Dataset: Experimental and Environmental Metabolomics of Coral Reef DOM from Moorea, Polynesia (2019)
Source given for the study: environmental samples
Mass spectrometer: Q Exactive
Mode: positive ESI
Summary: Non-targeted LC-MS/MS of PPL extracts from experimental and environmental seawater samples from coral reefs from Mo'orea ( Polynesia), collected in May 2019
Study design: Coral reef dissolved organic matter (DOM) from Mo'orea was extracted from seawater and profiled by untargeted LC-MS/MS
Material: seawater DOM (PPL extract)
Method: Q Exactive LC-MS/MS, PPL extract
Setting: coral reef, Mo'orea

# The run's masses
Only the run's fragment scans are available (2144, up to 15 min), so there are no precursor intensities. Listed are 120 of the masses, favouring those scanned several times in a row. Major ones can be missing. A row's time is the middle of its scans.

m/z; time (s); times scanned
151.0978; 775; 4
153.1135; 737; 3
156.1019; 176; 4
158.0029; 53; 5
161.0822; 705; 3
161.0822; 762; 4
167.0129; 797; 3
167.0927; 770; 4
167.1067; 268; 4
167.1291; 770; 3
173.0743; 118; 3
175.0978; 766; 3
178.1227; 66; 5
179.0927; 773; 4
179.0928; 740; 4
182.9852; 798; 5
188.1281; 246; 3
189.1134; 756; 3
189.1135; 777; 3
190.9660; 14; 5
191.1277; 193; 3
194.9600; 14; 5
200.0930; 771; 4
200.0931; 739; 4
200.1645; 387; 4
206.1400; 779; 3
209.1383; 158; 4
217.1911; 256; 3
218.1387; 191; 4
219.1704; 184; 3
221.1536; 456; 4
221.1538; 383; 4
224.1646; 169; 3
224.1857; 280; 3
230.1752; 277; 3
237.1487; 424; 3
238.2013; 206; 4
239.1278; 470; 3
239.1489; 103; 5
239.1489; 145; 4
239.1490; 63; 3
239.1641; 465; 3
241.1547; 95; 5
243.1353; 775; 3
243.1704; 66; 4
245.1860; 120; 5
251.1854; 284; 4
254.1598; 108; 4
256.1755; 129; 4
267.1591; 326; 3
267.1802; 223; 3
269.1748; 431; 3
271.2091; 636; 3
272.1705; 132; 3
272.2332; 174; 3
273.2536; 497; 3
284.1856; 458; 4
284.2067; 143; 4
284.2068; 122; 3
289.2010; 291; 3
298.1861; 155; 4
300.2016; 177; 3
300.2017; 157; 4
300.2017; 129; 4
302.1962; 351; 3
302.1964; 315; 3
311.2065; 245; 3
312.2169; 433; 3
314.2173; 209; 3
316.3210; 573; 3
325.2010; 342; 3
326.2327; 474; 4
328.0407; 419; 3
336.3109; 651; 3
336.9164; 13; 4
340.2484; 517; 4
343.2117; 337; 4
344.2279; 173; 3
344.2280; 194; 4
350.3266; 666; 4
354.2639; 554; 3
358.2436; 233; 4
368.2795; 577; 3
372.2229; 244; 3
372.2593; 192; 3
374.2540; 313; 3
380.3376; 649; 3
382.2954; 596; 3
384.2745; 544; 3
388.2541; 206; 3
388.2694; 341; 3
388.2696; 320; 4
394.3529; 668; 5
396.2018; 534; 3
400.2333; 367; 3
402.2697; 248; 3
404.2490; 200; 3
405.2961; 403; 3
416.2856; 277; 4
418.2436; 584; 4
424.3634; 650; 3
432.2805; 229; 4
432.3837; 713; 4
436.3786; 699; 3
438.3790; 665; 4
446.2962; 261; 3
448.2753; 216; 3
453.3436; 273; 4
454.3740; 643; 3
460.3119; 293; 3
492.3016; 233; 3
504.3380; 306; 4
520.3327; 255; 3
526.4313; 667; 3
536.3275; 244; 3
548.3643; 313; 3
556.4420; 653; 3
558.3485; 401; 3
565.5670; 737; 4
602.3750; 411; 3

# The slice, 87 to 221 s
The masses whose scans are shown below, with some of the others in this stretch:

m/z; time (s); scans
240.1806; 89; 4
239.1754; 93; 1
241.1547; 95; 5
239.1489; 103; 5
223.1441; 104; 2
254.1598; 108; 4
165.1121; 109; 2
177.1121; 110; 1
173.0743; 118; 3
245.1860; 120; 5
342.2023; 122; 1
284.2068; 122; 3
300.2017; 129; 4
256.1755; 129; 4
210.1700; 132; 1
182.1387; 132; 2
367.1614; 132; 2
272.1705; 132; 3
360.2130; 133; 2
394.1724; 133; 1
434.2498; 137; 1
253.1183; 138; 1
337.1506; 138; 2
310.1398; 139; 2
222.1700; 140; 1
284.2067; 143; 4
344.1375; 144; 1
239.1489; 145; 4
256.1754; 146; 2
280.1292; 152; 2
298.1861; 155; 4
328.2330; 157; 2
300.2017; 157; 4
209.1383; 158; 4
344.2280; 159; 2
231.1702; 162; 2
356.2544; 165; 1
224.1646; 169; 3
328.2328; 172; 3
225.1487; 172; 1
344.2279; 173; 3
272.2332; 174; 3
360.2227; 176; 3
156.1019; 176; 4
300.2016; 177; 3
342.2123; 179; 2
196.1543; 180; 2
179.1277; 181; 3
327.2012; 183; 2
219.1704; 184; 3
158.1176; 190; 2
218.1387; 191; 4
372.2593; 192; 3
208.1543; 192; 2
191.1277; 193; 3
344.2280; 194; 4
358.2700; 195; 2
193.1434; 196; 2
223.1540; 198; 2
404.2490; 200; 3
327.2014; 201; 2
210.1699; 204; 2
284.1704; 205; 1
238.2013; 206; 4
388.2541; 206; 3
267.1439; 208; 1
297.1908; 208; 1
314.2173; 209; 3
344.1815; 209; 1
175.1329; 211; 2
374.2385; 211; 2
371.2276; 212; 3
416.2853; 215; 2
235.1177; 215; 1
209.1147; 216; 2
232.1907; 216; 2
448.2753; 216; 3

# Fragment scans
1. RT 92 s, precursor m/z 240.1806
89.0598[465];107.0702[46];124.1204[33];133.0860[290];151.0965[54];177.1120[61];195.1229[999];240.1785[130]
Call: Likely 3,6,9,12-Tetraoxatetradecan-1-ol, CCOCCOCCOCCOCCO (C10H22O5, [M+NH4]+). Class: Organooxygen compounds.
Assigned peaks: 240.1785 C10H26NO5+ precursor | 195.1229 C8H19O5+ (loss of C2H7N) | 177.1120 C8H17O4+ | 151.0965 C6H15O4+ (*OCCOCCOCCO) | 107.0702 C4H11O3+ (*OCCOCCO) | 89.0598 C4H9O2+
Possible structures for C10H22O5 [M+NH4]+ (probability): 3,6,9,12-Tetraoxatetradecan-1-ol, CCOCCOCCOCCOCCO: 72% | something else: 28%

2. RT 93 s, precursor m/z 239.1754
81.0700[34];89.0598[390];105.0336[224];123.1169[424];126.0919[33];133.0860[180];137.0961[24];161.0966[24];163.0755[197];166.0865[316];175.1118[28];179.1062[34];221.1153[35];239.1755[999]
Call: Tentative composition C13H23N2O2+.
Assigned peaks: 239.1755 C13H23N2O2+ precursor | 179.1062 C11H15O2+ (loss of C2H8N2) | 175.1118 C12H15O+ | 166.0865 C9H12NO2+ (loss of C4H11N) | 161.0966 C11H13O+ | 137.0961 C9H13O+ | 126.0919 C7H12NO+ | 123.1169 C9H15+ | 105.0336 C7H5O+ | 81.0700 C6H9+

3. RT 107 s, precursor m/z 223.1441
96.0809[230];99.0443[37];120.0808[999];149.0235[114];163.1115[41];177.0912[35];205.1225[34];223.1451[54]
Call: Tentative composition C12H19N2O2+.
Assigned peaks: 223.1451 C12H19N2O2+ precursor | 163.1115 C11H15O+ (loss of CH4N2O) | 120.0808 C8H10N+ | 96.0809 C6H10N+

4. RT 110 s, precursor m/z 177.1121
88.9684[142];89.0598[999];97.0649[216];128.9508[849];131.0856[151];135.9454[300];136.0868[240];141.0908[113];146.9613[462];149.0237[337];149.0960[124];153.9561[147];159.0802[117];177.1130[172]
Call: Ion formula C8H17O4+; adduct and structure open. Much of the strong signal is not assigned to this ion.

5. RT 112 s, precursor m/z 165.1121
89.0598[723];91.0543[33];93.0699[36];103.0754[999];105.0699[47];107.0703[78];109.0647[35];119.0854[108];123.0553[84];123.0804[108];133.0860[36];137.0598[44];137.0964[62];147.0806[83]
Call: [M+H]+ of C7H16O4; a weak lead is Triethylene glycol monomethyl ether, COCCOCCOCCO or something close to it.
Assigned peaks: 107.0703 C4H11O3+ (loss of C3H6O) | 103.0754 C5H11O2+ (loss of C2H6O2) | 89.0598 C4H9O2+ (loss of C3H8O2)
Possible structures for C7H16O4 [M+H]+ (probability): Triethylene glycol monomethyl ether, COCCOCCOCCO: 10% | something else: 90%

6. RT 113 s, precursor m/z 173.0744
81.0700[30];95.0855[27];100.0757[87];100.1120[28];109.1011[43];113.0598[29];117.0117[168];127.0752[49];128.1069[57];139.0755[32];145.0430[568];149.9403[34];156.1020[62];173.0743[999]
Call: Ion C7H13N2OS+, likely [M+H]+ of C7H12N2OS; structure open.
Assigned peaks: 173.0743 C7H13N2OS+ precursor | 145.0430 C5H9N2OS+ (loss of C2H4) | 117.0117 C3H5N2OS+ (loss of C4H8) | 100.0757 C5H10NO+ (loss of C2H3NS) | 95.0855 C7H11+ (loss of H2N2OS) | 81.0700 C6H9+ (loss of CH4N2OS)

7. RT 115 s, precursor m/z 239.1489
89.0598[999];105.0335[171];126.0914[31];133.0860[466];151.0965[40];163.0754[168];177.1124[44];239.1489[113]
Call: Likely pentaethylene glycol, OCCOCCOCCOCCOCCO (C10H22O6, [M+H]+). Class: Organooxygen compounds.
Assigned peaks: 239.1489 C10H23O6+ precursor | 177.1124 C8H17O4+ (*CCOCCOCCOCCO) | 151.0965 C6H15O4+ (*OCCOCCOCCO) | 133.0860 C6H13O3+ (*CCOCCOCCO) | 105.0335 C7H5O+ | 89.0598 C4H9O2+ (*CCOCCO)
Possible structures for C10H22O6 [M+H]+ (probability): pentaethylene glycol, OCCOCCOCCOCCOCCO: 86% | something else: 14%

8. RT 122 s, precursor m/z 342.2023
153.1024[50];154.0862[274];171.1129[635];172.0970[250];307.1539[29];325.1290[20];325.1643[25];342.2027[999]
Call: Tentative composition C16H28N3O5+.
Assigned peaks: 342.2027 C16H28N3O5+ precursor | 172.0970 C8H14NO3+ | 171.1129 C8H15N2O2+ | 154.0862 C8H12NO2+ | 153.1024 C8H13N2O+

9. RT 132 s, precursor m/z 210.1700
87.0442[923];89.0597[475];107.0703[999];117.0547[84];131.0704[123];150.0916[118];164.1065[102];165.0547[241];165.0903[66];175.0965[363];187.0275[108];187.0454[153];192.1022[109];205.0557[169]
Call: Tentative composition C9H24NO4+.
Assigned peaks: 107.0703 C4H11O3+ | 89.0597 C4H9O2+ | 87.0442 C4H7O2+

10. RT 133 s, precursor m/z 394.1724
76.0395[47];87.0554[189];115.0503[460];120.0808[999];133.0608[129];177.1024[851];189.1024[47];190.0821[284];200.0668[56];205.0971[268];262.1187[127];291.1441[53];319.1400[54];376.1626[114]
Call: [M+H]+ of C17H23N5O6; a weak lead is NCC(=O)NC(Cc1ccccc1)C(=O)NCC(=O)NCC(=O)NCC(=O)O or something close to it.
Assigned peaks: 376.1626 C17H22N5O5+ (loss of H2O) | 319.1400 C15H19N4O4+ (loss of C2H5NO2) | 262.1187 C13H16N3O3+ | 205.0971 C11H13N2O2+ | 200.0668 C7H10N3O4+ | 190.0821 C6H12N3O4+ | 189.1024 C11H13N2O+ | 177.1024 C10H13N2O+ | 133.0608 C4H9N2O3+ | 120.0808 C8H10N+ | 115.0503 C4H7N2O2+ | 87.0554 C3H7N2O+ | 76.0395 C2H6NO2+
Possible structures for C17H23N5O6 [M+H]+ (probability): NCC(=O)NC(Cc1ccccc1)C(=O)NCC(=O)NCC(=O)NCC(=O)O: 34% | something else: 66%

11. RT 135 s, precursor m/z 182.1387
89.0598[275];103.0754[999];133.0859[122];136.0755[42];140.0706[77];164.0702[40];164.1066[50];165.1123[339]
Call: Likely Triethylene glycol monomethyl ether, COCCOCCOCCO (C7H16O4, [M+NH4]+). Class: Organooxygen compounds.
Assigned peaks: 165.1123 C7H17O4+ (loss of NH3) | 133.0859 C6H13O3+ | 103.0754 C5H11O2+ (*CCOCCOC) | 89.0598 C4H9O2+
Possible structures for C7H16O4 [M+NH4]+ (probability): Triethylene glycol monomethyl ether, COCCOCCOCCO: 80% | something else: 20%

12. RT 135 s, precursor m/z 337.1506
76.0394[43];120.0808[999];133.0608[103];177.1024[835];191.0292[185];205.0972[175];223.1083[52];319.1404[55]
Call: [M+H]+ of C15H20N4O5; a weak lead is NCC(=O)NC(Cc1ccccc1)C(=O)NCC(=O)NCC(=O)O or something close to it. Class: Polypeptides.
Assigned peaks: 319.1404 C15H19N4O4+ (loss of H2O) | 223.1083 C11H15N2O3+ | 205.0972 C11H13N2O2+ | 177.1024 C10H13N2O+ | 133.0608 C4H9N2O3+ | 120.0808 C8H10N+ | 76.0394 C2H6NO2+

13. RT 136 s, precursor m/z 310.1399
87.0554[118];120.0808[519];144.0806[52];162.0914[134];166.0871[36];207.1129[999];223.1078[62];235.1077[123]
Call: Likely Ser-Phe-Gly, NC(CO)C(=O)NC(Cc1ccccc1)C(=O)NCC(=O)O or a close isomer (C14H19N3O5, [M+H]+). Class: Polypeptides.
Assigned peaks: 235.1077 C12H15N2O3+ (loss of C2H5NO2) | 223.1078 C11H15N2O3+ (loss of C3H5NO2) | 207.1129 C11H15N2O2+ | 162.0914 C10H12NO+ | 144.0806 C10H10N+ | 120.0808 C8H10N+ | 87.0554 C3H7N2O+

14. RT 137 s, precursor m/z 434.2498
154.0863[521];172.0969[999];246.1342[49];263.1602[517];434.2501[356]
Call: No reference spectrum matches. Ranked ion formulas (unconfirmed): C19H36N3O8+ 0.65. Assuming C19H36N3O8+: peaks explained: 263.1602 C11H23N2O5+, 246.1342 C11H20NO5+, 172.0969 C8H14NO3+, 154.0863 C8H12NO2+.

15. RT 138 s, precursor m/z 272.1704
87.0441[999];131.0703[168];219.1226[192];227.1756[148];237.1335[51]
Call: Ion C10H26NO7+, likely [M+NH4]+ of C10H22O7; structure open.
Assigned peaks: 237.1335 C10H21O6+ (loss of H2O + NH3) | 219.1226 C10H19O5+ (loss of 2 H2O + NH3) | 131.0703 C6H11O3+ | 87.0441 C4H7O2+

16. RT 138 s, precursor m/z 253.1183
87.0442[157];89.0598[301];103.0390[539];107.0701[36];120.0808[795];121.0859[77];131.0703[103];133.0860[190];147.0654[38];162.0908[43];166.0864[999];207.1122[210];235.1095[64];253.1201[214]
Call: [M+H]+ of C12H16N2O4; a weak lead is Ser-phe, NC(CO)C(=O)NC(Cc1ccccc1)C(=O)O or something close to it. Class: Carboxylic acids and derivatives.
Assigned peaks: 253.1201 C12H17N2O4+ precursor | 207.1122 C11H15N2O2+ (loss of CH2O2) | 166.0864 C9H12NO2+ (loss of C3H5NO2) | 162.0908 C10H12NO+ (loss of C2H5NO3) | 133.0860 C6H13O3+ | 131.0703 C6H11O3+ | 120.0808 C8H10N+ | 103.0390 C4H7O3+ | 89.0598 C4H9O2+ | 87.0442 C4H7O2+

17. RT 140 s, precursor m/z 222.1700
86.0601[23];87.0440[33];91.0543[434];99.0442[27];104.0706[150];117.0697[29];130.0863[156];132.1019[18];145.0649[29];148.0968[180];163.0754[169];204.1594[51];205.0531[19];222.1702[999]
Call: Ion C10H24NO4+, likely [M+H]+ of C10H23NO4; structure open.
Assigned peaks: 222.1702 C10H24NO4+ precursor | 204.1594 C10H22NO3+ (loss of H2O) | 148.0968 C6H14NO3+ (loss of C4H10O) | 132.1019 C6H14NO2+ (loss of C4H10O2) | 117.0697 C9H9+ | 104.0706 C4H10NO2+ | 99.0442 C5H7O2+ | 91.0543 C7H7+ | 87.0440 C4H7O2+ | 86.0601 C4H8NO+

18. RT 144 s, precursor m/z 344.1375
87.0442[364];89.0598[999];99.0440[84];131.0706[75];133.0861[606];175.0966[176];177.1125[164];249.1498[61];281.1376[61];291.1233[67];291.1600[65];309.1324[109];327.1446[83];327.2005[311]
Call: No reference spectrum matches. Ranked ion formulas (unconfirmed): C12H26NO8S+ 0.28. Fragments with one fitting formula: 133.0861 C6H13O3+, 131.0706 C6H11O3+, 99.0440 C5H7O2+, 89.0598 C4H9O2+, 87.0442 C4H7O2+.

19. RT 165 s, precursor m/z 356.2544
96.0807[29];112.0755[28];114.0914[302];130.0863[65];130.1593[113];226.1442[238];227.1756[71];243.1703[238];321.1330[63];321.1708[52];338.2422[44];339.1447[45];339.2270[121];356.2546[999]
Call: Ion formula C18H34N3O4+; adduct and structure open.
Assigned peaks: 356.2546 C18H34N3O4+ precursor | 339.2270 C18H31N2O4+ (loss of NH3) | 243.1703 C12H23N2O3+ | 227.1756 C12H23N2O2+ | 226.1442 C12H20NO3+ | 130.1593 C8H20N+ | 130.0863 C6H12NO2+ | 114.0914 C6H12NO+ | 112.0755 C6H10NO+ | 96.0807 C6H10N+

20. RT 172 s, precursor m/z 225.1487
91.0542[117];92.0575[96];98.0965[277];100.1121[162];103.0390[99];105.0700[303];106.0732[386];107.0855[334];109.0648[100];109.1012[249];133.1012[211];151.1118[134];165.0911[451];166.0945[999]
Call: Ion C13H21O3+, likely [M+H]+ of C13H20O3; structure open.

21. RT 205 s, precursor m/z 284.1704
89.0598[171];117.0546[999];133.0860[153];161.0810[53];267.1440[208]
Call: [M+NH4]+ of C11H22O7; best candidate, uncertain: COC(=O)COCCOCCOCCOCCO. Class: Carboxylic acids and derivatives.
Assigned peaks: 267.1440 C11H23O7+ (loss of NH3) | 133.0860 C6H13O3+ | 117.0546 C5H9O3+ | 89.0598 C4H9O2+
Possible structures for C11H22O7 [M+NH4]+ (probability): COC(=O)COCCOCCOCCOCCO: 69% | something else: 31%

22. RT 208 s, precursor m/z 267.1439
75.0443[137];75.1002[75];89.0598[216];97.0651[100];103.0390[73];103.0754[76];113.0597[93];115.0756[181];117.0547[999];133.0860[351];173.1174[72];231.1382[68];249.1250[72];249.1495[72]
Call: Appears at about the same time as scan 21, and the two masses fit one molecule, C11H22O7, as [M+NH4]+ there and [M+H]+ here. So this ion is probably C11H23O7+.
Assigned peaks: 173.1174 C9H17O3+ (loss of C2H6O4) | 133.0860 C6H13O3+ | 117.0547 C5H9O3+ | 115.0756 C6H11O2+ | 113.0597 C6H9O2+ | 103.0754 C5H11O2+ | 103.0390 C4H7O3+ | 97.0651 C6H9O+ | 89.0598 C4H9O2+ | 75.0443 C3H7O2+

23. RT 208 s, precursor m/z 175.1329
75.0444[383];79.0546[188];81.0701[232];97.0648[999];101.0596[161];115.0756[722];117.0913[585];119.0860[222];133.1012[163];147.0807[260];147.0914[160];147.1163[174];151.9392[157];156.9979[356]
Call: Ion C9H19O3+, likely [M+H]+ of C9H18O3; structure open.
Assigned peaks: 117.0913 C6H13O2+ (loss of C3H6O) | 115.0756 C6H11O2+ (loss of C3H8O) | 101.0596 C5H9O2+ (loss of C4H10O) | 97.0648 C6H9O+ | 81.0701 C6H9+ | 79.0546 C6H7+ | 75.0444 C3H7O2+

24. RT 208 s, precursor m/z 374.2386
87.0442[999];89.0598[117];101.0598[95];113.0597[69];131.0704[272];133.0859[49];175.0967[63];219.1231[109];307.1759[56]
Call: Tentative composition C15H36NO9+.
Assigned peaks: 307.1759 C14H27O7+ | 175.0967 C8H15O4+ | 133.0859 C6H13O3+ | 131.0704 C6H11O3+ | 113.0597 C6H9O2+ | 101.0598 C5H9O2+ | 89.0598 C4H9O2+ | 87.0442 C4H7O2+
Possible structures for C15H32O9 [M+NH4]+ (probability): COC(O)COCCOCCOCCOCCOCCOCCO: 41% | something else: 59%

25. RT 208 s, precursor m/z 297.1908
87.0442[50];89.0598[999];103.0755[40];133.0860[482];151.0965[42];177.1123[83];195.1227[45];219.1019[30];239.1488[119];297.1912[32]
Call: Level 3: related to the [M+H]+ ion of Tetraethyleneglycol monobutyl ether, CCCCOCCOCCOCCOCCO, with +CH2O2 (+46.0055 Da). So [M+H]+ of C13H28O7. The link is tentative.
Assigned peaks: 297.1912 C13H29O7+ precursor | 195.1227 C8H19O5+ | 177.1123 C8H17O4+ | 151.0965 C6H15O4+ | 133.0860 C6H13O3+ | 103.0755 C5H11O2+ | 89.0598 C4H9O2+ | 87.0442 C4H7O2+

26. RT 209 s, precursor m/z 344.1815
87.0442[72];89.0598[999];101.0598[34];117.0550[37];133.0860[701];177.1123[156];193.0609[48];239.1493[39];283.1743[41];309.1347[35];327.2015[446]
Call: Tentative composition C15H26N3O6+.
Assigned peaks: 177.1123 C8H17O4+ | 133.0860 C6H13O3+ | 89.0598 C4H9O2+ | 87.0442 C4H7O2+

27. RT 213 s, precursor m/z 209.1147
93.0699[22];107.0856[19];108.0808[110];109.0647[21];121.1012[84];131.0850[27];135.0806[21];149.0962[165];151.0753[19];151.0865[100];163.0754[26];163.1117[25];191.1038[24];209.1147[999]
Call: Tentative composition C10H18NaO3+. This spectrum alone may not be enough to confirm it.
Assigned peaks: 209.1147 C10H18NaO3+ precursor | 191.1038 C10H16NaO2+ (loss of H2O) | 149.0962 C10H13O+ | 135.0806 C9H11O+ | 131.0850 C10H11+ | 121.1012 C9H13+ | 109.0647 C7H9O+ | 107.0856 C8H11+ | 93.0699 C7H9+

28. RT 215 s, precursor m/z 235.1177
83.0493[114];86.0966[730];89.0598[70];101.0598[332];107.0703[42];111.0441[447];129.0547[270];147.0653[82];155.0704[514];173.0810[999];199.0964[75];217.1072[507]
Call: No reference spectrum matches. No formula scored well. Mass differences fit H2O to 217.1072. Fragments with one fitting formula: 173.0810 C8H13O4+, 147.0653 C6H11O4+, 129.0547 C6H9O3+, 101.0598 C5H9O2+, 89.0598 C4H9O2+, 86.0966 C5H12N+, 83.0493 C5H7O+.

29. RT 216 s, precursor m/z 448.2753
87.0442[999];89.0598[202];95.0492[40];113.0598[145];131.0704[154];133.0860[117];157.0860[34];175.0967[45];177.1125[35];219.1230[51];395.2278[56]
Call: Tentative composition C18H42NO11+.
Assigned peaks: 395.2278 C18H35O9+ (loss of 2 H2O + NH3) | 219.1230 C10H19O5+ | 175.0967 C8H15O4+ | 133.0860 C6H13O3+ | 131.0704 C6H11O3+ | 113.0598 C6H9O2+ | 95.0492 C6H7O+ | 89.0598 C4H9O2+ | 87.0442 C4H7O2+

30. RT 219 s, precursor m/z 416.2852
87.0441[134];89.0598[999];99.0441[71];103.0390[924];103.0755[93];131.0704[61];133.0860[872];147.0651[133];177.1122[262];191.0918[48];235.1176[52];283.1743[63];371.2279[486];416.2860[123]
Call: Ion C18H42NO9+, likely [M+NH4]+ of C18H38O9; structure open. Class: Organooxygen compounds.
Assigned peaks: 416.2860 C18H42NO9+ precursor | 371.2279 C16H35O9+ (loss of C2H7N) | 191.0918 C8H15O5+ | 177.1122 C8H17O4+ | 147.0651 C6H11O4+ | 133.0860 C6H13O3+ | 131.0704 C6H11O3+ | 103.0755 C5H11O2+ | 103.0390 C4H7O3+ | 99.0441 C5H7O2+ | 89.0598 C4H9O2+ | 87.0441 C4H7O2+

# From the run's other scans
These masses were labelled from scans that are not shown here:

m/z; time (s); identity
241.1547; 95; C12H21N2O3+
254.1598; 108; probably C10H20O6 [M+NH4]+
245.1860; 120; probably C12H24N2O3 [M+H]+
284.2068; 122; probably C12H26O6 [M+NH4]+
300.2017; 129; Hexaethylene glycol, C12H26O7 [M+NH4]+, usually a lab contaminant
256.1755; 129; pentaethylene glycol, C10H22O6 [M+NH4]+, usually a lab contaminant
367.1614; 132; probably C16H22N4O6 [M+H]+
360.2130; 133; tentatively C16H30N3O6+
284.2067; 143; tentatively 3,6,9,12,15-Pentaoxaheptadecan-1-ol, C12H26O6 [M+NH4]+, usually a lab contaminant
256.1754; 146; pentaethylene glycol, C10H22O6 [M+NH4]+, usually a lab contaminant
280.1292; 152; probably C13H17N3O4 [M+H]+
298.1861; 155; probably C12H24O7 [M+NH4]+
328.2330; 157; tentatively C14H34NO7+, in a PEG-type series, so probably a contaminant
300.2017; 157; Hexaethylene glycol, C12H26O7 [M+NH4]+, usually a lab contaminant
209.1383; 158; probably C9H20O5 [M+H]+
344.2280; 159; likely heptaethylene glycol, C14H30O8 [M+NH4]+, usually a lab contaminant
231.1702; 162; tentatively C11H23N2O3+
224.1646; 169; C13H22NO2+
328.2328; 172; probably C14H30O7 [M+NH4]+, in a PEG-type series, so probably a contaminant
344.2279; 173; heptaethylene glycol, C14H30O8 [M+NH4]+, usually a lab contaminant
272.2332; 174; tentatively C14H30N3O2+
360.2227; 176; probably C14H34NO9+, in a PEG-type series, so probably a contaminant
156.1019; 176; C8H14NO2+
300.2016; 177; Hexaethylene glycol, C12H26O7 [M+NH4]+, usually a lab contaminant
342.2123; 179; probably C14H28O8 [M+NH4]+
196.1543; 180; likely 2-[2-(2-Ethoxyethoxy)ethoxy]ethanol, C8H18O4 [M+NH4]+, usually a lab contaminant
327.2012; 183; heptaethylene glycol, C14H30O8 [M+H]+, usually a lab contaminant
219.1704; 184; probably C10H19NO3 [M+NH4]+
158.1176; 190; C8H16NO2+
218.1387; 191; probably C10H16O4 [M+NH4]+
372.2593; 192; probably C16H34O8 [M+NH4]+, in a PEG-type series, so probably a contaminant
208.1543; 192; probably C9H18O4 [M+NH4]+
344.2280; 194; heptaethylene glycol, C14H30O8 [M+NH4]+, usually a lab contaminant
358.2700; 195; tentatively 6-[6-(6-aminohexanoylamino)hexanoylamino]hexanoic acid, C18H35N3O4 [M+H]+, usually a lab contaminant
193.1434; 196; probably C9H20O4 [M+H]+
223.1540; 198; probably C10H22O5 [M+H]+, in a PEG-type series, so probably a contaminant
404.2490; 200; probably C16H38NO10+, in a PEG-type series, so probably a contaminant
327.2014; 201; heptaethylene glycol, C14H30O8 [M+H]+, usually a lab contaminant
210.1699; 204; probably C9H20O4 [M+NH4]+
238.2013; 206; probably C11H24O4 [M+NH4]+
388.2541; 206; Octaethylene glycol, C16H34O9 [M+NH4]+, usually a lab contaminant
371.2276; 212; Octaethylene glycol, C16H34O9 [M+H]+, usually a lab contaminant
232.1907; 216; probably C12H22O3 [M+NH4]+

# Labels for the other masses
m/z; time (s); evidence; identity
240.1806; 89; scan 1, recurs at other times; likely 3,6,9,12-Tetraoxatetradecan-1-ol, C10H22O5 [M+NH4]+, usually a lab contaminant (perhaps background, or a peak's tail)
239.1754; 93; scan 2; tentatively C13H23N2O2+
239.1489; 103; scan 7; likely pentaethylene glycol, C10H22O6 [M+H]+, usually a lab contaminant
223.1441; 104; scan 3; tentatively C12H19N2O2+
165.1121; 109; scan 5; tentatively Triethylene glycol monomethyl ether or an isomer, C7H16O4 [M+H]+, usually a lab contaminant
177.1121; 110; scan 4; probably C8H17O4+ (the spectrum may be mixed)
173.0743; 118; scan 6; probably C7H12N2OS [M+H]+
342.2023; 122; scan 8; tentatively C16H28N3O5+
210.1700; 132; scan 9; tentatively C9H24NO4+
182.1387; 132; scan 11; likely Triethylene glycol monomethyl ether, C7H16O4 [M+NH4]+, usually a lab contaminant
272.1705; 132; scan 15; probably C10H22O7 [M+NH4]+
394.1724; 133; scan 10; tentatively NCC(=O)NC(Cc1ccccc1)C(=O)NCC(=O)NCC(=O)NCC(=O)O or an isomer, C17H23N5O6 [M+H]+
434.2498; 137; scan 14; unknown
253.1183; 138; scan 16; tentatively Ser-phe or an isomer, C12H16N2O4 [M+H]+
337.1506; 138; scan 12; tentatively NCC(=O)NC(Cc1ccccc1)C(=O)NCC(=O)NCC(=O)O or an isomer, C15H20N4O5 [M+H]+
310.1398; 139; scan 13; likely Ser-Phe-Gly or an isomer, C14H19N3O5 [M+H]+
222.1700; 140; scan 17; probably C10H23NO4 [M+H]+
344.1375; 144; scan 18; unknown
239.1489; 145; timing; probably [M+H]+ of the molecule that gives 256.1754 (pentaethylene glycol), usually a lab contaminant
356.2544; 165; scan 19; C18H34N3O4+
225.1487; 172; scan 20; probably C13H20O3 [M+H]+
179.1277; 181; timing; probably [M+H]+ of the molecule that gives 196.1543 (likely 2-[2-(2-Ethoxyethoxy)ethoxy]ethanol), usually a lab contaminant
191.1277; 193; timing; probably [M+H]+ of the molecule that gives 208.1543 (C9H18O4)
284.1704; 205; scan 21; tentatively COC(=O)COCCOCCOCCOCCO, C11H22O7 [M+NH4]+, usually a lab contaminant
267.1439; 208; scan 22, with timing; probably [M+H]+ of the molecule that gives 284.1704 (tentatively COC(=O)COCCOCCOCCOCCO), usually a lab contaminant
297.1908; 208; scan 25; probably C13H28O7 [M+H]+
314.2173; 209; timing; probably [M+NH4]+ of the molecule that gives 297.1908 (C13H28O7)
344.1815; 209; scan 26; tentatively C15H26N3O6+
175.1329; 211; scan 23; probably C9H18O3 [M+H]+
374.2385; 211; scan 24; tentatively C15H36NO9+, in a PEG-type series, so probably a contaminant
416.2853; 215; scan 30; probably C18H38O9 [M+NH4]+, in a PEG-type series, so probably a contaminant
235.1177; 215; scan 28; unknown
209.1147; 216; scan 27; tentatively C10H18NaO3+
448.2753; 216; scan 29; tentatively C18H42NO11+, in a PEG-type series, so probably a contaminant

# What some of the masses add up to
- At 146 s, 2 masses probably come from one molecule, pentaethylene glycol (C10H22O6), usually a lab contaminant: 256.1754 [M+NH4]+ and 239.1489 [M+H]+.
- At 180 s, 2 masses probably come from one molecule, likely 2-[2-(2-Ethoxyethoxy)ethoxy]ethanol (C8H18O4), usually a lab contaminant: 196.1543 [M+NH4]+ and 179.1277 [M+H]+.
- At 192 s, 2 masses probably come from one molecule, C9H18O4: 208.1543 [M+NH4]+ and 191.1277 [M+H]+.
- At 205 s, 2 masses probably come from one molecule, tentatively COC(=O)COCCOCCOCCOCCO (C11H22O7), usually a lab contaminant: 284.1704 [M+NH4]+ and 267.1439 [M+H]+.
- At 208 s, 2 masses probably come from one molecule, C13H28O7: 297.1908 [M+H]+ and 314.2173 [M+NH4]+.